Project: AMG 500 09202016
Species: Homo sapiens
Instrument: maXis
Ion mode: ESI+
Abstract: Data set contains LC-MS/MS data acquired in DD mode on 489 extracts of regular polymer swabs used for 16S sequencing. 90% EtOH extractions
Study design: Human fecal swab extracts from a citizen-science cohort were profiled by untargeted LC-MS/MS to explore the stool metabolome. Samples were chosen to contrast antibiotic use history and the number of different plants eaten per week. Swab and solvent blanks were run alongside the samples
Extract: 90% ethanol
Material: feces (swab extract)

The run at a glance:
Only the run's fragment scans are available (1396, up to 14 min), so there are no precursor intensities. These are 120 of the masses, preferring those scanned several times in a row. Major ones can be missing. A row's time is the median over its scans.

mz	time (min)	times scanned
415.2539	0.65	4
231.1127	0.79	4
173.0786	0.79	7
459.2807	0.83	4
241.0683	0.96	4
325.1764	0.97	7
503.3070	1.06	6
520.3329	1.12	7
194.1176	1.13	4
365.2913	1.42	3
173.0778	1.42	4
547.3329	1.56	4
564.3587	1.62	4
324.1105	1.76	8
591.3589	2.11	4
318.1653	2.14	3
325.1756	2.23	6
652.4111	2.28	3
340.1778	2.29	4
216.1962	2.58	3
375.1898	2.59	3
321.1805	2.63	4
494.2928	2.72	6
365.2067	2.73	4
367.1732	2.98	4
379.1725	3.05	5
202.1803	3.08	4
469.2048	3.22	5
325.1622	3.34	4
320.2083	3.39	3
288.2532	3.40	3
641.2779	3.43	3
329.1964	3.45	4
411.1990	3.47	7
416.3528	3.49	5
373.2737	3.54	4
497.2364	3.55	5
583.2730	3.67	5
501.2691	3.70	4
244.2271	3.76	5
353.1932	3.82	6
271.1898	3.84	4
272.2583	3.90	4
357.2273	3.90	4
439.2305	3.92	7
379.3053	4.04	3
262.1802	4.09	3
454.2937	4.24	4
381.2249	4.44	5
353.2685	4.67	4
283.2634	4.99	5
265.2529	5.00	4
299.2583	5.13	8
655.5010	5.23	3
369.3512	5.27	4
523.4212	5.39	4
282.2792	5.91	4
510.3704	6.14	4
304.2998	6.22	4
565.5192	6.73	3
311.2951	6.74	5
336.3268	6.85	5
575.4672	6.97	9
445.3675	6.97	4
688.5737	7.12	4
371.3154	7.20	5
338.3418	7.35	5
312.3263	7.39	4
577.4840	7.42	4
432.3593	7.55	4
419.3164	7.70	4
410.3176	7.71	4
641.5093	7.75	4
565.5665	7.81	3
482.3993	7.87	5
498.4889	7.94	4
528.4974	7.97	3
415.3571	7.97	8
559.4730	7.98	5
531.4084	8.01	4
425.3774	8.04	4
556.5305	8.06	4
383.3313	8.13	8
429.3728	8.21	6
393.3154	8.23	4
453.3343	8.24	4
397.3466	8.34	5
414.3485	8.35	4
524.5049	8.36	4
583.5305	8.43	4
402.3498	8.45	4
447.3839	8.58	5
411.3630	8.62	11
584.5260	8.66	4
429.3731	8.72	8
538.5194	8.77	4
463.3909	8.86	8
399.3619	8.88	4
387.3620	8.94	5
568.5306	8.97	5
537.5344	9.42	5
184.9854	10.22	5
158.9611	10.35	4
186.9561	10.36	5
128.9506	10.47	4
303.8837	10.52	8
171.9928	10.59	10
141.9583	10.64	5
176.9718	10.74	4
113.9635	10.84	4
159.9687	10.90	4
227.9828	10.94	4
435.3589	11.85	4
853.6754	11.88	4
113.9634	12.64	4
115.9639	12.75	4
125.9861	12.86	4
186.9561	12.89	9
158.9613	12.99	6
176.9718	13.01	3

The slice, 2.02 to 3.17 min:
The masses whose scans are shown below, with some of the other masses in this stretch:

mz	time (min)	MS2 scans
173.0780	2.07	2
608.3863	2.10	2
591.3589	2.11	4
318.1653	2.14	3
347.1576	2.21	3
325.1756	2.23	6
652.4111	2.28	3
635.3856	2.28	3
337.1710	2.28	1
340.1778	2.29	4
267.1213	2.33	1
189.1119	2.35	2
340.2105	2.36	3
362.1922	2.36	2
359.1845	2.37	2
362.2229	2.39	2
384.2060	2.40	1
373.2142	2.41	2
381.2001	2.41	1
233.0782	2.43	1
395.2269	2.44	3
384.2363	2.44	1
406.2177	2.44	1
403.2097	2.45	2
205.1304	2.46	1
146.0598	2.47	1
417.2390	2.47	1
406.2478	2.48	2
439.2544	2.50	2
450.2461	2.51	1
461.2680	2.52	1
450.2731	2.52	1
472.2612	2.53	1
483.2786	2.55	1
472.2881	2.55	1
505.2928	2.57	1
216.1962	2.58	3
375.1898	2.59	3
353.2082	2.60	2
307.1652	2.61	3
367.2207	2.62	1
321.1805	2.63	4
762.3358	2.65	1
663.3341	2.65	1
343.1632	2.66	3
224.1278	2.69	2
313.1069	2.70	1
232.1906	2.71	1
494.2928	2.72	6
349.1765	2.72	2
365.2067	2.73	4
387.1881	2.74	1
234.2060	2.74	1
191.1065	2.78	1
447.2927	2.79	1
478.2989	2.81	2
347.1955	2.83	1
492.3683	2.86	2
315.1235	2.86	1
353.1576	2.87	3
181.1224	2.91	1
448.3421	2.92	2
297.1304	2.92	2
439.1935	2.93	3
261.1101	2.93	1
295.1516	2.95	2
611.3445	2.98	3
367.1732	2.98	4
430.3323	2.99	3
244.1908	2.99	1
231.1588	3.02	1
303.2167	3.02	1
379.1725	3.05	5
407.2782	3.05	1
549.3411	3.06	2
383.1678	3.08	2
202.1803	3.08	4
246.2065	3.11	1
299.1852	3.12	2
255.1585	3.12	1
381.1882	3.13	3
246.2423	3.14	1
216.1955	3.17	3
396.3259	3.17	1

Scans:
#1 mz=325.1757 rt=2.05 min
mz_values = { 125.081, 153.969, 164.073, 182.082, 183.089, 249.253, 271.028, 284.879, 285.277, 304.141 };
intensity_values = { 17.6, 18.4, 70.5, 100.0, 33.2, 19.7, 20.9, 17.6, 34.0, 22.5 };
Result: Best ion formula, uncertain: C16H25N2O5+. A better scan would help confirm this.

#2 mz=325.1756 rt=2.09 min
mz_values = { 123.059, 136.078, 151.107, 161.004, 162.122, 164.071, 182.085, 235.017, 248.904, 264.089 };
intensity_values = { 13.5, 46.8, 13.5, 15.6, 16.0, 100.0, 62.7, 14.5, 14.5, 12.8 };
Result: Best ion formula, uncertain: C16H25N2O5+. Much of the strong signal is not assigned to this ion.

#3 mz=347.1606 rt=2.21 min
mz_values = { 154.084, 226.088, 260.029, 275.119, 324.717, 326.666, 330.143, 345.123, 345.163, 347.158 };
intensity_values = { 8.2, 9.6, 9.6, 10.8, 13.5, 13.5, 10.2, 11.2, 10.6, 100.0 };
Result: Formula: undetermined. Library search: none.

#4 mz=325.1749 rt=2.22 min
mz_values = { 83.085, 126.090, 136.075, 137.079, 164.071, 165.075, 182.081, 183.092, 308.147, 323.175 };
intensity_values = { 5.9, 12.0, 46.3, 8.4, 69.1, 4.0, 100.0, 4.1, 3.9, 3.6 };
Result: Best ion formula, uncertain: C16H25N2O5+. The call may need more than this one scan.

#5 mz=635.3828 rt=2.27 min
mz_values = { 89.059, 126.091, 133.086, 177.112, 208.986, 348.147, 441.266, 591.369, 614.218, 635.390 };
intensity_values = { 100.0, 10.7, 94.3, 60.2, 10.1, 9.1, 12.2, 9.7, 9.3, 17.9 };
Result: [M+H]+ of C28H58O15, probably HO-PEG14-OH, OCCOCCOCCOCCOCCOCCOCCOCCOCCOCCOCCOCCOCCOCCO. Likely class: Organooxygen compounds.
Possible structures for C28H58O15 [M+H]+ (probability): 0.83 HO-PEG14-OH, OCCOCCOCCOCCOCCOCCOCCOCCOCCOCCOCCOCCOCCOCCO; 0.17 something else

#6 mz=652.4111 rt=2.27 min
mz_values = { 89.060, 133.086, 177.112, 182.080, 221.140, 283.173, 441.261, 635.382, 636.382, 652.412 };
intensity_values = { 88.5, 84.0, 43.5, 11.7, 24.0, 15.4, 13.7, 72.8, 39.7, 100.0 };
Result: Comes out with scan 5, and the two masses fit one molecule, C28H58O15, as [M+H]+ there and [M+NH4]+ here. The ion is then C28H62NO15+.

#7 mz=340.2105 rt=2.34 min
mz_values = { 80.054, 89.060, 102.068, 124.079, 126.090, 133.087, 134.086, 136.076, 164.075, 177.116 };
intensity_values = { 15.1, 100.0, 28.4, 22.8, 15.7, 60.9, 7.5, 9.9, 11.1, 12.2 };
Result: Best ion formula, uncertain: C18H30NO5+. A better scan would help confirm this.

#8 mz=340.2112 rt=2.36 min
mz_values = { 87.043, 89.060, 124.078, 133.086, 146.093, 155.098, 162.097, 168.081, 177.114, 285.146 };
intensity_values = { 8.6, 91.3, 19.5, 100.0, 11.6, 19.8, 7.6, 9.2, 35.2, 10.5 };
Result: Best ion formula, uncertain: C18H30NO5+.

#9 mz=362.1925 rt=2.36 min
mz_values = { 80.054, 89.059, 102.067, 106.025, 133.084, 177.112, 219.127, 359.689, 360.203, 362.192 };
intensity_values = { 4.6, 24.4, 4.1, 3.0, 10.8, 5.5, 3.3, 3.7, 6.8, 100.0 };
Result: Best ion formula, uncertain: C18H29NNaO5+. Another ion of the same compound would help confirm this.

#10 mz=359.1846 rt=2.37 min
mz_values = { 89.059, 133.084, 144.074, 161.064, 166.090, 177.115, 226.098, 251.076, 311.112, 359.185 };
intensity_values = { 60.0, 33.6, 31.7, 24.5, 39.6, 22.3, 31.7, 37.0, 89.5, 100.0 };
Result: Best ion formula, uncertain: C21H27O5+. A better scan would help confirm this. Much of the strong signal is not assigned to this ion.

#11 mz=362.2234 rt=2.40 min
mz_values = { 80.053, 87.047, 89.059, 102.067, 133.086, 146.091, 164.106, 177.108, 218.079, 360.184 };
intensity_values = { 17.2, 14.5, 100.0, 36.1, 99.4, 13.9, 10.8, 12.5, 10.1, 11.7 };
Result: By mass alone: 133.086 C6H13O3+, 89.059 C4H9O2+. Commonly read as 133.086 (polyethylene glycol unit), 89.059 (polyethylene glycol unit), though other structures fit. Formula: undetermined. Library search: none.

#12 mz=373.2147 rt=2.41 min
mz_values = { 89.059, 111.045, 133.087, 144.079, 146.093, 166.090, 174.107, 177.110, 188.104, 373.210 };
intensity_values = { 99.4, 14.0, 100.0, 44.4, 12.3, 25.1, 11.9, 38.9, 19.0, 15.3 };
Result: By mass alone: 111.045 C6H7O2+, 89.059 C4H9O2+. Commonly read as 89.059 (polyethylene glycol unit), though other structures fit. Formula: undetermined. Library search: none.

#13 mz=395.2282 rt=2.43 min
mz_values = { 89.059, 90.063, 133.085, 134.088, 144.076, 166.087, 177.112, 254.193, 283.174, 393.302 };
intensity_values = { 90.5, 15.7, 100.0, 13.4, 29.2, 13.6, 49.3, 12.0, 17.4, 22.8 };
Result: Best ion formula, uncertain: C18H35O9+. A better scan would help confirm this.

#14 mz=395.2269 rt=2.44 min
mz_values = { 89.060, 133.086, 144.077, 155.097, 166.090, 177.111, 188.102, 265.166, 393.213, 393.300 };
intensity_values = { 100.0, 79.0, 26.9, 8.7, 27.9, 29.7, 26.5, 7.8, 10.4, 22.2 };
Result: Best ion formula, uncertain: C18H35O9+. A better scan would help confirm this.

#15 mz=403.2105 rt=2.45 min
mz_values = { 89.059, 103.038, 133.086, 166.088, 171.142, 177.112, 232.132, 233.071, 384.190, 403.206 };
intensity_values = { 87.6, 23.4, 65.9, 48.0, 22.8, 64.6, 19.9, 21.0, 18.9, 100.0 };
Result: By mass alone: 103.038 C4H7O3+, 89.059 C4H9O2+. Commonly read as 89.059 (polyethylene glycol unit), though other structures fit. Formula: undetermined. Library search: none.

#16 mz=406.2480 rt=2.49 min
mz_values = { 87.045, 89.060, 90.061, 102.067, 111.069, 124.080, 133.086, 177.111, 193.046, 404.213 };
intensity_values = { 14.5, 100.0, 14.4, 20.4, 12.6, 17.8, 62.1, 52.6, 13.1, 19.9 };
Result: By mass alone: 89.060 C4H9O2+, 87.045 C4H7O2+. Commonly read as 89.060 (polyethylene glycol unit), though other structures fit. Formula: undetermined. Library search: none.

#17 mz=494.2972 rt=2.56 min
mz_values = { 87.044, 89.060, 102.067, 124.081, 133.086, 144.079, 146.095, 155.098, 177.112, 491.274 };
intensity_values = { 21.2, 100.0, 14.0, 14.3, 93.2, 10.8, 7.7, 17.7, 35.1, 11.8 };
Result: By mass alone: 89.060 C4H9O2+, 87.044 C4H7O2+. Commonly read as 89.060 (polyethylene glycol unit), though other structures fit. Formula: undetermined. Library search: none.

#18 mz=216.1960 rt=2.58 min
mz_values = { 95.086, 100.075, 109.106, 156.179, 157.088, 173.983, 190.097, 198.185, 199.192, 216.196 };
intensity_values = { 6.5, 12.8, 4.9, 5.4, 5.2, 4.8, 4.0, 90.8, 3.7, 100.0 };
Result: Mass differences fit H2O to 198.185. Best ion formula, uncertain: C12H26NO2+. Another ion of the same compound would help confirm this.

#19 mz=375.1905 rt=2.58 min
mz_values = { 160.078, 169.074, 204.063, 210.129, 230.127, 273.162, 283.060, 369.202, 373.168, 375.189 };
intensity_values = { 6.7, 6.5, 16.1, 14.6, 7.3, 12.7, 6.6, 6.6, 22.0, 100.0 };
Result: Formula: undetermined. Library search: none.

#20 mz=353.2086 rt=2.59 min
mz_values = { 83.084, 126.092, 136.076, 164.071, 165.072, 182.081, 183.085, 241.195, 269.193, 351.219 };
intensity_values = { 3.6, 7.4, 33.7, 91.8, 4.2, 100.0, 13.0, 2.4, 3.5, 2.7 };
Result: Best ion formula, uncertain: C18H29N2O5+.

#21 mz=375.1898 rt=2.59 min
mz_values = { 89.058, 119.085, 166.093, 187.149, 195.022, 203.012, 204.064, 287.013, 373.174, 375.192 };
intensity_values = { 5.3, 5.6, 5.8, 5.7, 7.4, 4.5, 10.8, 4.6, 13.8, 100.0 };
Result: By mass alone: 119.085 C9H11+. Formula: undetermined. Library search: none.

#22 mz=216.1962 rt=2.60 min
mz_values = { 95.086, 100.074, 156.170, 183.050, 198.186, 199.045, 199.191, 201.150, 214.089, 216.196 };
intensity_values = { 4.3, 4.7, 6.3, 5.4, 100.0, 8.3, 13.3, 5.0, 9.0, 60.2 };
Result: Mass differences fit H2O to 198.186. Best ion formula, uncertain: C12H26NO2+. The call may need more than this one scan.

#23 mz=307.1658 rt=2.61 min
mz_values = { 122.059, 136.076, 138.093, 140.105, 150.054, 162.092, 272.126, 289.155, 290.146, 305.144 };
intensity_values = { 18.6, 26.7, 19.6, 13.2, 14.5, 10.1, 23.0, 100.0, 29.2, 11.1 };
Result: Mass differences fit H2O to 289.155. Best ion formula, uncertain: C16H23N2O4+. A better scan would help confirm this.

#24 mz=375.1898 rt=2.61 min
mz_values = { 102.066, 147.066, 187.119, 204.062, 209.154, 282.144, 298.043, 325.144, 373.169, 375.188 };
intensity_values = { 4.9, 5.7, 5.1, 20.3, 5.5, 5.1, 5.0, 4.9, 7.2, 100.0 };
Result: Best ion formula, uncertain: C18H28N2NaO5+. Another ion of the same compound would help confirm this.

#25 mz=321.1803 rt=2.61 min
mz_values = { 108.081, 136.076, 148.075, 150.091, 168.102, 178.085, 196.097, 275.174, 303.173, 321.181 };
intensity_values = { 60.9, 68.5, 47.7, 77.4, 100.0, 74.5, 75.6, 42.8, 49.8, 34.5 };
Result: Best ion formula, uncertain: C17H25N2O4+.

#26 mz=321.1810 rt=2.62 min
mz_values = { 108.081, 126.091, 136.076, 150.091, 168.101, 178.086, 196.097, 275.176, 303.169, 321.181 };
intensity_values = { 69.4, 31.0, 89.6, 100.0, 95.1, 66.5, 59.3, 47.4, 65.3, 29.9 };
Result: Best ion formula, uncertain: C17H25N2O4+.

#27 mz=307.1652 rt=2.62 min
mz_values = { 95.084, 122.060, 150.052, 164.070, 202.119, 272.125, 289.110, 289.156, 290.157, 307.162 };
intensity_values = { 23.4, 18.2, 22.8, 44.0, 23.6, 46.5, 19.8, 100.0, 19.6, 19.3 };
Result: Mass differences fit H2O to 289.156. Likely formula C16H22N2O4 ([M+H]+, ion C16H23N2O4+).

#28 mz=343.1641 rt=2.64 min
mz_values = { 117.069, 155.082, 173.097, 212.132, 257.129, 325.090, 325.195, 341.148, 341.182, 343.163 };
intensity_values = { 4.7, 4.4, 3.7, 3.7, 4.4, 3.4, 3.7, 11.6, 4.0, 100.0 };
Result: Composition C17H24N2NaO4+; not identified further. Another ion of the same compound would help confirm this.

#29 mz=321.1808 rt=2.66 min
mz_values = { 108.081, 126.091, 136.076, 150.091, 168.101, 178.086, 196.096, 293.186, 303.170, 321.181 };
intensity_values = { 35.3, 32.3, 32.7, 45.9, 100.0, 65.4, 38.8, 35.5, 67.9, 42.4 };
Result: Likely formula C17H24N2O4 ([M+H]+, ion C17H25N2O4+).

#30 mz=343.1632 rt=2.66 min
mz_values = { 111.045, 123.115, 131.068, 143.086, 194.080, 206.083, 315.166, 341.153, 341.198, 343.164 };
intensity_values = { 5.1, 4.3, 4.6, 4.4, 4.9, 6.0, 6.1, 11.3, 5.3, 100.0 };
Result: Comes out with scan 29, and together they fit one molecule, C17H24N2O4, as [M+H]+ there and [M+Na]+ here. That would make the ion C17H24N2NaO4+.

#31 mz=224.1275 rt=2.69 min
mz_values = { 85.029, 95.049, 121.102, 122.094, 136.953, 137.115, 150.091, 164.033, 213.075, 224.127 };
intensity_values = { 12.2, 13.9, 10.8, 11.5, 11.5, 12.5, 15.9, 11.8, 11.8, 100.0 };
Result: Best ion formula, uncertain: C12H18NO3+. A better scan would help confirm this.

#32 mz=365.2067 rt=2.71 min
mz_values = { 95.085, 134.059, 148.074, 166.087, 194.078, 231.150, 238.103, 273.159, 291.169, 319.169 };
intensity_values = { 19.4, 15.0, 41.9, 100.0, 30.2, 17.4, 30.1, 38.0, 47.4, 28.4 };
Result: By mass alone: 95.085 C7H11+. Formula: undetermined. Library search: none.

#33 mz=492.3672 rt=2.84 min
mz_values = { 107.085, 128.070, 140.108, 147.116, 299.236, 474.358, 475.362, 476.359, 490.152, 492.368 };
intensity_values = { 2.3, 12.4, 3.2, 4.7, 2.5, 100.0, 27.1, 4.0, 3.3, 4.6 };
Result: Likely formula C29H49NO5 ([M+H]+, ion C29H50NO5+). Likely class: Steroids and steroid derivatives.

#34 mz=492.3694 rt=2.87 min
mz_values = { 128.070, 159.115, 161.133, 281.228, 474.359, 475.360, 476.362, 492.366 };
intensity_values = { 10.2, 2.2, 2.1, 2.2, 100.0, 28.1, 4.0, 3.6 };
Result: Likely formula C29H49NO5 ([M+H]+, ion C29H50NO5+). Likely class: Steroids and steroid derivatives.

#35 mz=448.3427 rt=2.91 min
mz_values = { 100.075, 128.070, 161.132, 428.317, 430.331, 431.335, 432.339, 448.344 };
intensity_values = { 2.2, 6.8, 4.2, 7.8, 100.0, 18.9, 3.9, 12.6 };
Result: Composition C27H46NO4+; not identified further.

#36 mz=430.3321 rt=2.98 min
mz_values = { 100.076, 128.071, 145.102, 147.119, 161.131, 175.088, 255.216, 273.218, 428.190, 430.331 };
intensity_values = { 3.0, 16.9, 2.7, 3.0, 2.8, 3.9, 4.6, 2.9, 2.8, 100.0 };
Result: Composition C27H44NO3+; not identified further.

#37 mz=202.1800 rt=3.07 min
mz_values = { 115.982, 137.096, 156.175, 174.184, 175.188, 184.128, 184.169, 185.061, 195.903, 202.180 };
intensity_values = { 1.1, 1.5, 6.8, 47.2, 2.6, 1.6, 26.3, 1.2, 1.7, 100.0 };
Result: Likely formula C11H23NO2 ([M+H]+, ion C11H24NO2+).
Possible structures for C11H23NO2 [M+H]+ (probability): 0.18 CCCCCCCCN(C=O)CCO (in silico); 0.82 something else

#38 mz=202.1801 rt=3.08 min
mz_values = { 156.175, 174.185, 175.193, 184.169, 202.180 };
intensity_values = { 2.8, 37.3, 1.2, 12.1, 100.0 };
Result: Likely formula C11H23NO2 ([M+H]+, ion C11H24NO2+).
Possible structures for C11H23NO2 [M+H]+ (probability): 0.18 CCCCCCCCN(C=O)CCO (in silico); 0.82 something else

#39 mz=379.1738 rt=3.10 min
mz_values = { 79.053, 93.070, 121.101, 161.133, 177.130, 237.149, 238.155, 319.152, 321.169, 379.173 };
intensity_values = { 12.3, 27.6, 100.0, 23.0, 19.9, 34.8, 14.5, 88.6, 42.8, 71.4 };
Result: Likely formula C18H28O7 ([M+Na]+, ion C18H28NaO7+). Likely class: Carboxylic acids and derivatives.

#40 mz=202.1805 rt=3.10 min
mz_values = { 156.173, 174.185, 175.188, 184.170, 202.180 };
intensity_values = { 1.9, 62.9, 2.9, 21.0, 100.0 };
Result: Likely formula C11H23NO2 ([M+H]+, ion C11H24NO2+).
Possible structures for C11H23NO2 [M+H]+ (probability): 0.18 CCCCCCCCN(C=O)CCO (in silico); 0.82 something else

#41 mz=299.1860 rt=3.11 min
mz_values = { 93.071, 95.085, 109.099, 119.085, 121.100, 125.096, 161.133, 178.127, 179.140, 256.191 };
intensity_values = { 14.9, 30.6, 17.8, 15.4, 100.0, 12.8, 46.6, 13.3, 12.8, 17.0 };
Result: Composition C16H27O5+; not identified further.
Possible structures for C16H26O5 [M+H]+ (probability): 0.34 Artemether, COC1OC2OC3(C)CCC4C(C)CCC(C1C)C24OO3; 0.06 CC(=O)OCCCC(=O)C1(C)CC(OC(C)=O)CC1(C)C; 0.05 COC1OC(OC(C)=O)C23OCCC2C(C)CCC3C1C; 0.55 something else

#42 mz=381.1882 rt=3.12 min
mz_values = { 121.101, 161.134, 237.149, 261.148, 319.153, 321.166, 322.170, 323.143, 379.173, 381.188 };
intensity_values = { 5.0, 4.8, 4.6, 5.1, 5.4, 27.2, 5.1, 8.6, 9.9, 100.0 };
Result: Likely formula C18H30O7 ([M+Na]+, ion C18H30NaO7+).
Possible structures for C18H30O7 [M+Na]+ (probability): 0.16 2-[6-(2,4-diacetyloxybutyl)-3-methyloxan-2-yl]ethyl acetate, CC(=O)OCCC(CC1CCC(C)C(CCOC(C)=O)O1)OC(C)=O; 0.84 something else

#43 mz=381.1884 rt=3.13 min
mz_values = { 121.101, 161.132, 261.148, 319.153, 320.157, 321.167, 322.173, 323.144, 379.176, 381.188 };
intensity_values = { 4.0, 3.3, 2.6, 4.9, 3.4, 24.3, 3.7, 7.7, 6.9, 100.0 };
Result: Likely formula C18H30O7 ([M+Na]+, ion C18H30NaO7+).
Possible structures for C18H30O7 [M+Na]+ (probability): 0.15 2-[6-(2,4-diacetyloxybutyl)-3-methyloxan-2-yl]ethyl acetate, CC(=O)OCCC(CC1CCC(C)C(CCOC(C)=O)O1)OC(C)=O; 0.85 something else

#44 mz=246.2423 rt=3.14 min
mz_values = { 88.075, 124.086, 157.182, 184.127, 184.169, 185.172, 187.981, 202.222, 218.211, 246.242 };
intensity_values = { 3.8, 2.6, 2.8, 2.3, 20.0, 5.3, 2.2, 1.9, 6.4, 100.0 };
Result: Composition C14H32NO2+; not identified further. Likely class: Fatty Acyls.

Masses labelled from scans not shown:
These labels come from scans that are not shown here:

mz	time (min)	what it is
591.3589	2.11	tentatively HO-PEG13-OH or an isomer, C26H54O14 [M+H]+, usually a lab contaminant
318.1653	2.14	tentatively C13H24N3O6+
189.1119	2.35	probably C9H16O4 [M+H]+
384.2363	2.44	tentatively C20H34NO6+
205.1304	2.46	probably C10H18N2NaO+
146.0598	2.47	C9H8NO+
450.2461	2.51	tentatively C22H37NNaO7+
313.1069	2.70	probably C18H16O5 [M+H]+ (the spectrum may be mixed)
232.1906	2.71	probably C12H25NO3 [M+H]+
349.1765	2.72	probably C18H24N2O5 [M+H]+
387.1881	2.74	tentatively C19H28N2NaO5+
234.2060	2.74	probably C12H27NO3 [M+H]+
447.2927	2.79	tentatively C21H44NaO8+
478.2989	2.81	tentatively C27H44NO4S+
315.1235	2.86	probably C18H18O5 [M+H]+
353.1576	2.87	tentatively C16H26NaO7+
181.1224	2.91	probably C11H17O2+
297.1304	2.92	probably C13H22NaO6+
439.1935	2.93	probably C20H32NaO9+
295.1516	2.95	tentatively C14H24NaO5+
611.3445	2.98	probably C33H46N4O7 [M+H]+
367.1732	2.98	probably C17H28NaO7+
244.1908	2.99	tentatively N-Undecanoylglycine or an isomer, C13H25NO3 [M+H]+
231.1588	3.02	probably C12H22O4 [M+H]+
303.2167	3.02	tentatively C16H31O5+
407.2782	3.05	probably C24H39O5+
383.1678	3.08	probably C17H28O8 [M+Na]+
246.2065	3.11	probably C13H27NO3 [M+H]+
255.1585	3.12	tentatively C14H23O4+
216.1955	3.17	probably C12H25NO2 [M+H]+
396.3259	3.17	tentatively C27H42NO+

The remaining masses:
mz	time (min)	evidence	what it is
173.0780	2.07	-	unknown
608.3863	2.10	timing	probably [M+NH4]+ of the molecule that gives 591.3589 (tentatively HO-PEG13-OH or an isomer), usually a lab contaminant
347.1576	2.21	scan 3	unknown
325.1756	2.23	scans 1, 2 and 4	tentatively C16H25N2O5+
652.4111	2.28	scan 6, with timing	probably [M+NH4]+ of the molecule that gives 635.3856 (likely HO-PEG14-OH), usually a lab contaminant
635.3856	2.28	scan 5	likely HO-PEG14-OH, C28H58O15 [M+H]+, usually a lab contaminant
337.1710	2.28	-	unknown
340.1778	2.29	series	probably an ethoxylated polymer, in a series 44.026 Da apart in neutral mass
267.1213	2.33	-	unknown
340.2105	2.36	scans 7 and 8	tentatively C18H30NO5+
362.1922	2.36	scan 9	tentatively C18H29NNaO5+, in a PEG-type series, so probably a contaminant
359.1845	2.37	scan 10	tentatively C21H27O5+ (the spectrum may be mixed)
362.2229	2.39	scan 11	unknown
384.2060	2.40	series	probably an ethoxylated polymer, in a series 44.026 Da apart in neutral mass
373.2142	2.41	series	probably an ethoxylated polymer, in a series 44.026 Da apart in neutral mass
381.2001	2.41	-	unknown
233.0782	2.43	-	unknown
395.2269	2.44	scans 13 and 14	tentatively C18H35O9+, in a PEG-type series, so probably a contaminant
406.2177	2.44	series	probably an ethoxylated polymer, in a series 44.026 Da apart in neutral mass
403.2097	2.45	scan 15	unknown
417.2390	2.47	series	probably an ethoxylated polymer, in a series 44.026 Da apart in neutral mass
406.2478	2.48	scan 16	unknown
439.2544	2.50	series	probably an ethoxylated polymer, in a series 44.026 Da apart in neutral mass
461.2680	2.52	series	probably an ethoxylated polymer, in a series 44.026 Da apart in neutral mass
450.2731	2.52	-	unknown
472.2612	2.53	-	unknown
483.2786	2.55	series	probably an ethoxylated polymer, in a series 44.026 Da apart in neutral mass
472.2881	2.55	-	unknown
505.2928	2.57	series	probably an ethoxylated polymer, in a series 44.026 Da apart in neutral mass
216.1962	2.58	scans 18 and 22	tentatively C12H26NO2+
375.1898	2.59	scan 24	tentatively C18H28N2NaO5+
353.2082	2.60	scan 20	tentatively C18H29N2O5+
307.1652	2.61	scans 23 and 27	probably C16H22N2O4 [M+H]+
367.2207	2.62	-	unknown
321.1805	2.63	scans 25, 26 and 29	probably C17H24N2O4 [M+H]+
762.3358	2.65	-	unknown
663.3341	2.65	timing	probably [2M+Na]+ of the molecule that gives 321.1805 (C17H24N2O4)
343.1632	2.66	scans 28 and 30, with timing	probably [M+Na]+ of the molecule that gives 321.1805 (C17H24N2O4)
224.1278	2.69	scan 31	tentatively C12H18NO3+
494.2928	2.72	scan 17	unknown
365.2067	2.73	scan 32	unknown
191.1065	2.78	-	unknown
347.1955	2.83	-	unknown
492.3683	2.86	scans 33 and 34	probably C29H49NO5 [M+H]+
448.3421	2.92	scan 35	C27H46NO4+
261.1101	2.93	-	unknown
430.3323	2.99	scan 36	C27H44NO3+
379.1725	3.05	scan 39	probably C18H28O7 [M+Na]+
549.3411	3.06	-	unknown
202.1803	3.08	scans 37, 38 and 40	probably C11H23NO2 [M+H]+
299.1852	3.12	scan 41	C16H27O5+
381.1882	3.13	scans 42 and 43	probably C18H30O7 [M+Na]+
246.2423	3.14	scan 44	C14H32NO2+

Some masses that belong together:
- At 2.11 min, 2 masses probably come from one molecule, tentatively HO-PEG13-OH or an isomer (C26H54O14), usually a lab contaminant: 591.3589 [M+H]+ and 608.3863 [M+NH4]+.
- At 2.28 min, 2 masses probably come from one molecule, likely HO-PEG14-OH (C28H58O15), usually a lab contaminant: 635.3856 [M+H]+ and 652.4111 [M+NH4]+.
- At 2.63 min, 3 masses probably come from one molecule, C17H24N2O4: 321.1805 [M+H]+, 343.1632 [M+Na]+ and 663.3341 [2M+Na]+.